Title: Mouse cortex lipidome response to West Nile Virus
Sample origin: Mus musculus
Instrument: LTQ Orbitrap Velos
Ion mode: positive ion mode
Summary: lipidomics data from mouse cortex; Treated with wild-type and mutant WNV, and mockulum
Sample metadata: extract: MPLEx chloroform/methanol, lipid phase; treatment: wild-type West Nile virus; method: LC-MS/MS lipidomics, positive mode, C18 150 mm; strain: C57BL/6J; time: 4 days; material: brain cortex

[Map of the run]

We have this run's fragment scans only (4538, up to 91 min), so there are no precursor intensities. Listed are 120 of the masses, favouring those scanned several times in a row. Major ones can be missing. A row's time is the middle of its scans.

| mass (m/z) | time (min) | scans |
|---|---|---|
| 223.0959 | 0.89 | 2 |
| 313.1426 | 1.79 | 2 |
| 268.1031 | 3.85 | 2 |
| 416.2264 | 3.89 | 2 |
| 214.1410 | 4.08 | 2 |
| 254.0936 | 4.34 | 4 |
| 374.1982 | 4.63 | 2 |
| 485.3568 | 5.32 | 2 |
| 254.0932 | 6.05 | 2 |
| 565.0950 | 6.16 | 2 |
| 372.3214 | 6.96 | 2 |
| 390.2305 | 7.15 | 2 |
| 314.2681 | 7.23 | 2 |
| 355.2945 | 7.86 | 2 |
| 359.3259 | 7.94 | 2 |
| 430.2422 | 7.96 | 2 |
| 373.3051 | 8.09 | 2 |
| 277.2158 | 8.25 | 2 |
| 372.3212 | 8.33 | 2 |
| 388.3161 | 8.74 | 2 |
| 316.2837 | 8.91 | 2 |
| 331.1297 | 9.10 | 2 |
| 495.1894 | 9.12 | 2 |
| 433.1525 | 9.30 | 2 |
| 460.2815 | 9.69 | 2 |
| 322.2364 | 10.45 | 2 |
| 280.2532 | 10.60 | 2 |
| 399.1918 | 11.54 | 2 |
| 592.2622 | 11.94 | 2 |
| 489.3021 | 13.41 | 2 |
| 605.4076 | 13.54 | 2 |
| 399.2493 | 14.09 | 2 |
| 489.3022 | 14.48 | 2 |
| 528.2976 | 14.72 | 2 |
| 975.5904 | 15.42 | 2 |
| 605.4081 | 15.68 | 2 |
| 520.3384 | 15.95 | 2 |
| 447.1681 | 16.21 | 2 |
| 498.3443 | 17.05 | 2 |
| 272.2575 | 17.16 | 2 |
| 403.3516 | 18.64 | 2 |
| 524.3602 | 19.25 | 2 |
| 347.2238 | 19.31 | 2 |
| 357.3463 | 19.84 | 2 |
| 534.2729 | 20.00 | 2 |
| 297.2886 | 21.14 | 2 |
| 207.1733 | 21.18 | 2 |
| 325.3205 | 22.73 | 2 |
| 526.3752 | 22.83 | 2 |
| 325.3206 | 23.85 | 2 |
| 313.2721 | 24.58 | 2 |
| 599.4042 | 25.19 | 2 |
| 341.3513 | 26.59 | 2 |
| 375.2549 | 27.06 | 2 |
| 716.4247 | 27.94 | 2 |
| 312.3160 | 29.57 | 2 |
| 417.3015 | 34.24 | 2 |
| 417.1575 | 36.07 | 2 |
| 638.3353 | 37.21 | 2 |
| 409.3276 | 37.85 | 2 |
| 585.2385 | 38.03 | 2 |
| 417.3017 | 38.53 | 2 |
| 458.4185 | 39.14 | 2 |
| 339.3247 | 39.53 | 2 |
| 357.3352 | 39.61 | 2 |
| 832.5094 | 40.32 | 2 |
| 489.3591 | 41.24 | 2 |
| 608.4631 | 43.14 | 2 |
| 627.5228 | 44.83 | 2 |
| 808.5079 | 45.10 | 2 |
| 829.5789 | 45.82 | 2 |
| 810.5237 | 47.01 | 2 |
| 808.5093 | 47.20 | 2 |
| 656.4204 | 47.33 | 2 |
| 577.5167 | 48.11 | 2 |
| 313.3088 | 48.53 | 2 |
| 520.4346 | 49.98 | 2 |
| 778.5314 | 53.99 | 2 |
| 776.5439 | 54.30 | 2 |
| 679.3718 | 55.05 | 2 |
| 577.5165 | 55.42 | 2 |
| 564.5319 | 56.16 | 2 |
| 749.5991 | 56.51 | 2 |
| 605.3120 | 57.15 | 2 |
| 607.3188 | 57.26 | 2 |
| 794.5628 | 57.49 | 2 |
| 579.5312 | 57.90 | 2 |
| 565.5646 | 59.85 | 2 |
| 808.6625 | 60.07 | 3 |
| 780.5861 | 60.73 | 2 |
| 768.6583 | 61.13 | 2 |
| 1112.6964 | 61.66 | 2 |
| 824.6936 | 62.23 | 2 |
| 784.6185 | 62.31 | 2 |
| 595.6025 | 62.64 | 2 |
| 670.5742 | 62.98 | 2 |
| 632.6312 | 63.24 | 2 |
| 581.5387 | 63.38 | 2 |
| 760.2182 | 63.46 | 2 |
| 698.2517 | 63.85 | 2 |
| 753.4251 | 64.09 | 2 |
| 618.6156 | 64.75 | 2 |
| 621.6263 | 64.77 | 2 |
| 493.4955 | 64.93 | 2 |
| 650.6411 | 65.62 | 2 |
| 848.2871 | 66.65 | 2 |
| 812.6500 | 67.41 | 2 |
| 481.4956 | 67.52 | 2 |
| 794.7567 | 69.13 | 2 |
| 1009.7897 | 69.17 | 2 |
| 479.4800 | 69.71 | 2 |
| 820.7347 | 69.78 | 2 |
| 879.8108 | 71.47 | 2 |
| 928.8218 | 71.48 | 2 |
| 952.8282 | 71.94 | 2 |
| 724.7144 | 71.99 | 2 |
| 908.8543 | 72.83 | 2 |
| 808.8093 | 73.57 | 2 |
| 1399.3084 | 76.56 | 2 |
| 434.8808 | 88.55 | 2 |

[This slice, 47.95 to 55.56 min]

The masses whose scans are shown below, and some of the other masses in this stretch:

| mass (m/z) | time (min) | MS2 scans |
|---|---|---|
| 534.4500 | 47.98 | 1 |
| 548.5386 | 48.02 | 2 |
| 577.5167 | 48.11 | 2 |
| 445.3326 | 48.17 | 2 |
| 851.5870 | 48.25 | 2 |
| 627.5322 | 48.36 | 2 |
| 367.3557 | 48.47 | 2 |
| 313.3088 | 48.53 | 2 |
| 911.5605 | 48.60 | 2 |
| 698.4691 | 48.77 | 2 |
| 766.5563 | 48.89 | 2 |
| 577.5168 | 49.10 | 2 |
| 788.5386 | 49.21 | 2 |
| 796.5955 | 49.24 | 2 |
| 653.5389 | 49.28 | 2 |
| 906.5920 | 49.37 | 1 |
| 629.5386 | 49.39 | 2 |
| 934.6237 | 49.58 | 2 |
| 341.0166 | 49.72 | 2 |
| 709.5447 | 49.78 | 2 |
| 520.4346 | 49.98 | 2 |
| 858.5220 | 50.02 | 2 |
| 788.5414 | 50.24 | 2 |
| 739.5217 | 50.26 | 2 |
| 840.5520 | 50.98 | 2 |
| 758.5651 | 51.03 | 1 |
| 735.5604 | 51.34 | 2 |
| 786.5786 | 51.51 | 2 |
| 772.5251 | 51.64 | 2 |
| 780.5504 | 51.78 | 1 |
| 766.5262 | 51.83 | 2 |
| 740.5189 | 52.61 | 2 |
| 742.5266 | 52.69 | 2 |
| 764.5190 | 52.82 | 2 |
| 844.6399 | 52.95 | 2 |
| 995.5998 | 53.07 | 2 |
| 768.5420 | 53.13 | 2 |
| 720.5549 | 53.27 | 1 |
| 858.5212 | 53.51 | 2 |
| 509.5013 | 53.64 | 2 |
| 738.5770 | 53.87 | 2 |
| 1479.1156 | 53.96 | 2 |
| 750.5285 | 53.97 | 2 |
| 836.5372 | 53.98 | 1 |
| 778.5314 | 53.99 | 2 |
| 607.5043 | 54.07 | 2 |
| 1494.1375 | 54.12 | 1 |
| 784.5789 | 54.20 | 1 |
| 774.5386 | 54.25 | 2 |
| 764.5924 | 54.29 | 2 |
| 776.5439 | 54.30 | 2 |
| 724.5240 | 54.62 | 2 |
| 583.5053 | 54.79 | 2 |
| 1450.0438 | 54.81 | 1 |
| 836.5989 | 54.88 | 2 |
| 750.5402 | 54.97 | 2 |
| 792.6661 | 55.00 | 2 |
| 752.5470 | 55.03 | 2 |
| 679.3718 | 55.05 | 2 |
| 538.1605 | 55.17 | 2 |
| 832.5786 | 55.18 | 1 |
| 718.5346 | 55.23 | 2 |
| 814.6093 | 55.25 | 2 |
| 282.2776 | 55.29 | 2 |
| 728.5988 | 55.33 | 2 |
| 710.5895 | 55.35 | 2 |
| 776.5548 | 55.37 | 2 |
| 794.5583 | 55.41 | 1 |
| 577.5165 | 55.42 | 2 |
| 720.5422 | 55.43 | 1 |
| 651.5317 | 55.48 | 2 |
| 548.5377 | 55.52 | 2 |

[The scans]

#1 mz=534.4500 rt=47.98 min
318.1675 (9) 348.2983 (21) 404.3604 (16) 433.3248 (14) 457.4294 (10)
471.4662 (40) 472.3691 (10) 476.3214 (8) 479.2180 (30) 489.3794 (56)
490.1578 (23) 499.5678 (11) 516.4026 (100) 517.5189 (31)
Ion formula probably C33H60NO4+.

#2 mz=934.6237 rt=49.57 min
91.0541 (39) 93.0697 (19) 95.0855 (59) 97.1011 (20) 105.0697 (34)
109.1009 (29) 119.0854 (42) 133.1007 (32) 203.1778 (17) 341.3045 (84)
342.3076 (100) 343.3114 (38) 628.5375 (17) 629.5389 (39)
Low-mass fragments fit 133.1007 C10H13+, 119.0854 C9H11+, 109.1009 C8H13+, 105.0697 C8H9+, 97.1011 C7H13+, 95.0855 C7H11+, 93.0697 C7H9+, 91.0541 C7H7+. Commonly read as 91.0541 (benzyl or tropylium), though other structures fit.

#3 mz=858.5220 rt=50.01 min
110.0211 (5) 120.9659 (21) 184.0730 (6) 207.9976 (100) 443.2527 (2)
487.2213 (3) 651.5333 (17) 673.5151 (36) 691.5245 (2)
Likely formula C46H78NO10P ([M+Na]+, ion C46H78NNaO10P+).
Annotated peaks: 207.9976 = C3H8NNaO6P+; 110.0211 = C3H5NNaO2+

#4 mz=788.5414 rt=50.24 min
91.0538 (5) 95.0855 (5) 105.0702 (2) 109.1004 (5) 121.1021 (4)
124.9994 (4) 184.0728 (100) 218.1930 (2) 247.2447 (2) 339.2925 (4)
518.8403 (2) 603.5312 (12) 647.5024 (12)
Likely formula C42H78NO10P ([M+H]+, ion C42H79NO10P+). Class: Glycerophospholipids.
Annotated peaks: 603.5312 = C39H71O4+; 184.0728 = C5H15NO4P+; 109.1004 = C8H13+; 95.0855 = C7H11+; 91.0538 = C7H7+

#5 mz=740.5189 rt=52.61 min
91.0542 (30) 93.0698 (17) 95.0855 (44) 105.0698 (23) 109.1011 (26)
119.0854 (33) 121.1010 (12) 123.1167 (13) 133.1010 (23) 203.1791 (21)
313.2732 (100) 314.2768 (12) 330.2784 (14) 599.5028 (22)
Lipid PE 36:4 (C41H74NO8P, [M+H]+); chains and positions are not fixed.
Annotated peaks: 599.5028 = C39H67O4+; 330.2784 = C22H36NO+; 313.2732 = C19H37O3+; 203.1791 = C15H23+; 133.1010 = C10H13+; 123.1167 = C9H15+; 121.1010 = C9H13+; 119.0854 = C9H11+; 109.1011 = C8H13+; 105.0698 = C8H9+; 95.0855 = C7H11+; 93.0698 = C7H9+; 91.0542 = C7H7+

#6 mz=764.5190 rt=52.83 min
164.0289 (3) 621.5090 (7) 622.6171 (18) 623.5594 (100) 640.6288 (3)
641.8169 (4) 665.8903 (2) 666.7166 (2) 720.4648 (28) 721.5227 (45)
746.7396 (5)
Ion formula probably C43H75NO8P+. This scan alone may not settle the call.

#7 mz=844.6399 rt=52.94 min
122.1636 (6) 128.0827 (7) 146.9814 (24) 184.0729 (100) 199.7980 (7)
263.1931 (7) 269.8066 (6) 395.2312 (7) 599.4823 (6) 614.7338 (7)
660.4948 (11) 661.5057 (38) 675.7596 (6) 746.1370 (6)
Ion formula probably C47H91NO9P+.
Annotated peaks: 660.4948 = C36H71NO7P+; 184.0729 = C5H15NO4P+

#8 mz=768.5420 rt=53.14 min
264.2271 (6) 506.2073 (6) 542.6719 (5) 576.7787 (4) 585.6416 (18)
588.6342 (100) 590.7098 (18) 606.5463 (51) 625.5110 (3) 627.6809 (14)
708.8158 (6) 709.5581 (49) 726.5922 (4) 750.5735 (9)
Ion formula probably C43H77NO8P+. What was isolated is the M+2 isotope of that ion.

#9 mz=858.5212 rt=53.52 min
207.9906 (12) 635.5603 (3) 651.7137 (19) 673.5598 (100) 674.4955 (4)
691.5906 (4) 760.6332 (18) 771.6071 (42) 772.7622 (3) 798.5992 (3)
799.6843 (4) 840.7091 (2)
Ion formula C46H78NNaO10P+; adduct and structure open. This scan alone may not settle the call.

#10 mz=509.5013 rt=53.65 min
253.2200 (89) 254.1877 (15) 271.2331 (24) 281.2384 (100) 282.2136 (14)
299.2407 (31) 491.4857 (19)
Ion formula C32H65N2O2+; adduct and structure open. This scan alone may not settle the call. Much of the strong signal is not assigned to this ion.

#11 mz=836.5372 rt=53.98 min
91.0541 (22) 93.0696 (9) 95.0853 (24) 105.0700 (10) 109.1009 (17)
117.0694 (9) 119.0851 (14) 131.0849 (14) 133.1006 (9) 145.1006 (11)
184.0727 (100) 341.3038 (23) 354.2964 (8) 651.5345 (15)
Likely formula C46H78NO10P ([M+H]+, ion C46H79NO10P+).
Annotated peaks: 651.5345 = C43H71O4+; 341.3038 = C21H41O3+; 184.0727 = C5H15NO4P+; 145.1006 = C11H13+; 133.1006 = C10H13+; 131.0849 = C10H11+; 119.0851 = C9H11+; 117.0694 = C9H9+; 109.1009 = C8H13+; 105.0700 = C8H9+; 95.0853 = C7H11+; 93.0696 = C7H9+; 91.0541 = C7H7+

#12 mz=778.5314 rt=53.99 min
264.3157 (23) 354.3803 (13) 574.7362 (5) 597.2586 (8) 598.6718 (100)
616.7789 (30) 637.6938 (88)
Ion formula C44H77NO8P+; adduct and structure open. This scan alone may not settle the call. Much of the strong signal is not assigned to this ion.

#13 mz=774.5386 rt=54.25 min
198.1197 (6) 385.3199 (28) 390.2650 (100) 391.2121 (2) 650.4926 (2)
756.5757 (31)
Ion formula probably C45H77NO7P+. Class: Glycerophospholipids. This scan alone may not settle the call.
Annotated peaks: 390.2650 = C23H36NO4+

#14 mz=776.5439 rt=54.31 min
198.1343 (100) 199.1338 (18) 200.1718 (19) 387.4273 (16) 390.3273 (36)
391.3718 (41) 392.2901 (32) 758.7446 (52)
Ion formula probably C45H77NO7P+. What was isolated is the M+2 isotope of that ion.

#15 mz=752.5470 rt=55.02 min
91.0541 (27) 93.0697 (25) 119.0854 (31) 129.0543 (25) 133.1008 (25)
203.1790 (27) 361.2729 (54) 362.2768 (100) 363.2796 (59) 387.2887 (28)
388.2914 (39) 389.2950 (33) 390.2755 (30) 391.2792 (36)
Ion formula probably C43H77NO7P+. What was isolated is the M+2 isotope of that ion.

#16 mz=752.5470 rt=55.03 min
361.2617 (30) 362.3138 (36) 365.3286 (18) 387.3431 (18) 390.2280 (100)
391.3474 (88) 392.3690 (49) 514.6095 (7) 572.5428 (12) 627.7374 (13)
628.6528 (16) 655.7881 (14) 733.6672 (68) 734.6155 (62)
Ion formula probably C43H77NO7P+. What was isolated is the M+2 isotope of that ion.

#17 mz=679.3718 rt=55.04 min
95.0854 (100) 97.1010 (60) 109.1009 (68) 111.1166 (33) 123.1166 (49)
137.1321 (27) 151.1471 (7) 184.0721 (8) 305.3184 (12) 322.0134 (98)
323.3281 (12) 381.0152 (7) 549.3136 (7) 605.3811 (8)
Low-mass fragments fit 151.1471 C11H19+, 137.1321 C10H17+, 123.1166 C9H15+, 111.1166 C8H15+, 109.1009 C8H13+, 97.1010 C7H13+, 95.0854 C7H11+. Tentative formulas, best first: C42H51N2O6+ 0.10.

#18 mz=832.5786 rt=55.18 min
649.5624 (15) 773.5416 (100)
Ion formula probably C46H84NNaO8P+. This scan alone may not settle the call.
Annotated peaks: 773.5416 = C44H79NaO7P+

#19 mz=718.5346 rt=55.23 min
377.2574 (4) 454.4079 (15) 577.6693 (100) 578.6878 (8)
Ion formula C39H77NO8P+; adduct and structure open. This scan alone may not settle the call. Much of the strong signal is not assigned to this ion.

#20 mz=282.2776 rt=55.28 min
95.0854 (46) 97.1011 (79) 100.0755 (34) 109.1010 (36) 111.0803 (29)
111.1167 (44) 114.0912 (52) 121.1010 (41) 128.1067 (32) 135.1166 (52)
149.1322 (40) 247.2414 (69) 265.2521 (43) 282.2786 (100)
Tentatively the lipid FA 18:1 amide (C18H35NO, [M+H]+).
Annotated peaks: 282.2786 = C18H36NO+ precursor; 265.2521 = C18H33O+; 247.2414 = C18H31+; 149.1322 = C11H17+; 135.1166 = C10H15+; 128.1067 = C7H14NO+; 121.1010 = C9H13+; 114.0912 = C6H12NO+; 111.1167 = C8H15+; 111.0803 = C7H11O+; 109.1010 = C8H13+; 100.0755 = C5H10NO+; 97.1011 = C7H13+; 95.0854 = C7H11+

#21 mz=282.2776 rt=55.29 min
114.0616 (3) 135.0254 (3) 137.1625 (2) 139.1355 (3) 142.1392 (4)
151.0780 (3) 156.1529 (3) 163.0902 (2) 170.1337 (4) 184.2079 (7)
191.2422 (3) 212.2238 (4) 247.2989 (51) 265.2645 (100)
Ion formula C18H36NO+; adduct and structure open. This scan alone may not settle the call. Much of the strong signal is not assigned to this ion.

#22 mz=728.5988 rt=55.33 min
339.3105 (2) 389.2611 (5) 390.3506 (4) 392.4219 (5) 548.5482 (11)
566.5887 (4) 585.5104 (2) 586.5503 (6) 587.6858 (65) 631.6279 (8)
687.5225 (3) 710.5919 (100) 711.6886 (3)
Tentatively the lipid HexCer 36:1;O2 (C42H81NO8, [M+H]+).
Annotated peaks: 710.5919 = C42H80NO7+; 566.5887 = C37H76NO2+

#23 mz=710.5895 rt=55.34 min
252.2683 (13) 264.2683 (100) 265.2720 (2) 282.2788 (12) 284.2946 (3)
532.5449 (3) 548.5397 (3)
Ion formula C42H80NO7+; adduct and structure open.
Annotated peaks: 282.2788 = C18H36NO+; 264.2683 = C18H34N+; 252.2683 = C17H34N+

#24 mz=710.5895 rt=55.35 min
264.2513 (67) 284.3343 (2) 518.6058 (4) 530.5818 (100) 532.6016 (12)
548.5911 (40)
Ion formula probably C42H80NO7+. This scan alone may not settle the call.

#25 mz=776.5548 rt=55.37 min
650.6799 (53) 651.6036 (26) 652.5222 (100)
Tentatively the lipid PE 40:5 (C45H80NO8P, [M+H-H2O]+).

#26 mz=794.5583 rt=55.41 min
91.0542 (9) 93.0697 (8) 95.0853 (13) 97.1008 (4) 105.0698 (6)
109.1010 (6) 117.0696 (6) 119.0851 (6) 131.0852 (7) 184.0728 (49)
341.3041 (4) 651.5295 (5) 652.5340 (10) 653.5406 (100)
Losses from the precursor: C2H8NO4P to 653.5406. Low-mass fragments fit 131.0852 C10H11+, 119.0851 C9H11+, 117.0696 C9H9+, 109.1010 C8H13+, 105.0698 C8H9+, 95.0853 C7H11+, 93.0697 C7H9+, 91.0542 C7H7+.

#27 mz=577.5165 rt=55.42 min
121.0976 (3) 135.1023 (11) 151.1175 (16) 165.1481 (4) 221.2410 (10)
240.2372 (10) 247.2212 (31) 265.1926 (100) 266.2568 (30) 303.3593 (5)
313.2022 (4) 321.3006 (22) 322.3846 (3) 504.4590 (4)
Ion formula C37H69O4+; adduct and structure open. This scan alone may not settle the call.

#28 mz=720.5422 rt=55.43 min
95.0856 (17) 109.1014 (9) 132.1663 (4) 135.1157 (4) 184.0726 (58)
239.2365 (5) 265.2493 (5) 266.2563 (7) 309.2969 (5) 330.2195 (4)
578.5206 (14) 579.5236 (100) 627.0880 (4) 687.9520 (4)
Ion formula probably C39H77NO8P+. What was isolated is the M+2 isotope of that ion.

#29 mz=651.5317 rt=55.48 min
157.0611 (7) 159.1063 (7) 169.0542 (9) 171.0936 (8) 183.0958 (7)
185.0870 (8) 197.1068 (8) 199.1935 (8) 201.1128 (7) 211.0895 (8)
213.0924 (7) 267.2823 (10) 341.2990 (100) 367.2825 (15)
Ion formula C43H71O4+; adduct and structure open. This scan alone may not settle the call. Much of the strong signal is not assigned to this ion.

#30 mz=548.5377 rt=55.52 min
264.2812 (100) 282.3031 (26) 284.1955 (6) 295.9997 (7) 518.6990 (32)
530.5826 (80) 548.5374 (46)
Ion formula probably C36H70NO2+. This scan alone may not settle the call.

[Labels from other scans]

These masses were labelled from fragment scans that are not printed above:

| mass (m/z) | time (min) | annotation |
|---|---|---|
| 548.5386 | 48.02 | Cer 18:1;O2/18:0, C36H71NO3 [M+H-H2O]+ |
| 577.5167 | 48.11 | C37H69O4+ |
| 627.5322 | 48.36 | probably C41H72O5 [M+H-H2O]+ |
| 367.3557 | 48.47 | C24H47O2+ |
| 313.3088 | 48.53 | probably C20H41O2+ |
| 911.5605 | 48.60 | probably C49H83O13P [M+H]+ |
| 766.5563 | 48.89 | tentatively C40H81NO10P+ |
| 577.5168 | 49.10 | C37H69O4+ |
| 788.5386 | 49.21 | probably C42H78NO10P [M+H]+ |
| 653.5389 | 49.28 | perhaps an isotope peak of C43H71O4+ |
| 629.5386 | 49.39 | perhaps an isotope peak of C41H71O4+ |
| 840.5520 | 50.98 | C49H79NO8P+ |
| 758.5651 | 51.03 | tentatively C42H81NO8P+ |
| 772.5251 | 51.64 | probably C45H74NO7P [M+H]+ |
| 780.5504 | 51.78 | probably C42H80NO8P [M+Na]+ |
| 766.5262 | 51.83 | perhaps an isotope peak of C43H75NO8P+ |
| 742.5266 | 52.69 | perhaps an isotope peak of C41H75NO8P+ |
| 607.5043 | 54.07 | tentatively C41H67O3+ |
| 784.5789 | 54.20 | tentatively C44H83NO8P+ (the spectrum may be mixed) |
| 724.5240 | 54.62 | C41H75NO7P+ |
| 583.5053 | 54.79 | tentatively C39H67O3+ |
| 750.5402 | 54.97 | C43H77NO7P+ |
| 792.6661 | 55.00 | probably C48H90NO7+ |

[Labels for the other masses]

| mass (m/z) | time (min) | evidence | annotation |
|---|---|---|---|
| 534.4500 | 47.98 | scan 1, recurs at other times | tentatively C33H60NO4+ (perhaps background, or a peak's tail) |
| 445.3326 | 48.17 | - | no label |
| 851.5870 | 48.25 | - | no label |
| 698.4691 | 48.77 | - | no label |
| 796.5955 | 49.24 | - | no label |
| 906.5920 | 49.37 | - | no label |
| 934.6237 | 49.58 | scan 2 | no label |
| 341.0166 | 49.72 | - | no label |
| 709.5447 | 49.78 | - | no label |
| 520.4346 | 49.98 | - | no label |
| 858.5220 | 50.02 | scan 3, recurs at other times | probably C46H78NO10P [M+Na]+ (perhaps background, or a peak's tail) |
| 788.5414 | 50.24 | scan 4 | probably C42H78NO10P [M+H]+ |
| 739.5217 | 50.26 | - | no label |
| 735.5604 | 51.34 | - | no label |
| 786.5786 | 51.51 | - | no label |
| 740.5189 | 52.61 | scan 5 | PE 36:4, C41H74NO8P [M+H]+ |
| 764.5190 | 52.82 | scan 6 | tentatively C43H75NO8P+ |
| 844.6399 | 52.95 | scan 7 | tentatively C47H91NO9P+ |
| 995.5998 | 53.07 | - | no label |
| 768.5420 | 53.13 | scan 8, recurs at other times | perhaps an isotope peak of C43H77NO8P+ (perhaps background, or a peak's tail) |
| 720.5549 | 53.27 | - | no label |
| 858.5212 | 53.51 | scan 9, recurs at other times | probably C46H78NNaO10P+ (perhaps background, or a peak's tail) |
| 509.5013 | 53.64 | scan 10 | probably C32H65N2O2+ (the spectrum may be mixed) |
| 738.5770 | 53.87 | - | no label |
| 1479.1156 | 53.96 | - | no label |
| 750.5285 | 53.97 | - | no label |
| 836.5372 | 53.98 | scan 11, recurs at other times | probably C46H78NO10P [M+H]+ (perhaps background, or a peak's tail) |
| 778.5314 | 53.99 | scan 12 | probably C44H77NO8P+ (the spectrum may be mixed) |
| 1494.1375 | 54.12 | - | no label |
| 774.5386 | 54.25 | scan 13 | tentatively C45H77NO7P+ |
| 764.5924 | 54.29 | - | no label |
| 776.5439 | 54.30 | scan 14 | perhaps an isotope peak of C45H77NO7P+ |
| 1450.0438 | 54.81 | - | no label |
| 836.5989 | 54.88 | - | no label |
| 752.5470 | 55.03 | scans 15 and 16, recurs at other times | perhaps an isotope peak of C43H77NO7P+ (perhaps background, or a peak's tail) |
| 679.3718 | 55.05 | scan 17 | no label |
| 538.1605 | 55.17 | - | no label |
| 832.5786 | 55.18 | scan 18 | tentatively C46H84NNaO8P+ |
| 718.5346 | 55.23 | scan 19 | probably C39H77NO8P+ (the spectrum may be mixed) |
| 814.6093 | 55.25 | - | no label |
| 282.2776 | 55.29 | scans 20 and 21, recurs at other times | tentatively FA 18:1 amide, C18H35NO [M+H]+, usually a lab contaminant (perhaps background, or a peak's tail) |
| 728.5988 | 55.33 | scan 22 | tentatively HexCer 36:1;O2, C42H81NO8 [M+H]+ |
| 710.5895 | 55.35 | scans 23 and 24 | C42H80NO7+ |
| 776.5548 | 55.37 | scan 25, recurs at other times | tentatively PE 40:5, C45H80NO8P [M+H-H2O]+ (perhaps background, or a peak's tail) |
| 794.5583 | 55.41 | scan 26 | no label |
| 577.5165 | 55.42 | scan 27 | probably C37H69O4+ |
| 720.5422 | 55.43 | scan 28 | perhaps an isotope peak of C39H77NO8P+ |
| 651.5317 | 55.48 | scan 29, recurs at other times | probably C43H71O4+ (the spectrum may be mixed) (perhaps background, or a peak's tail) |
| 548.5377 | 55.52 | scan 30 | tentatively C36H70NO2+ |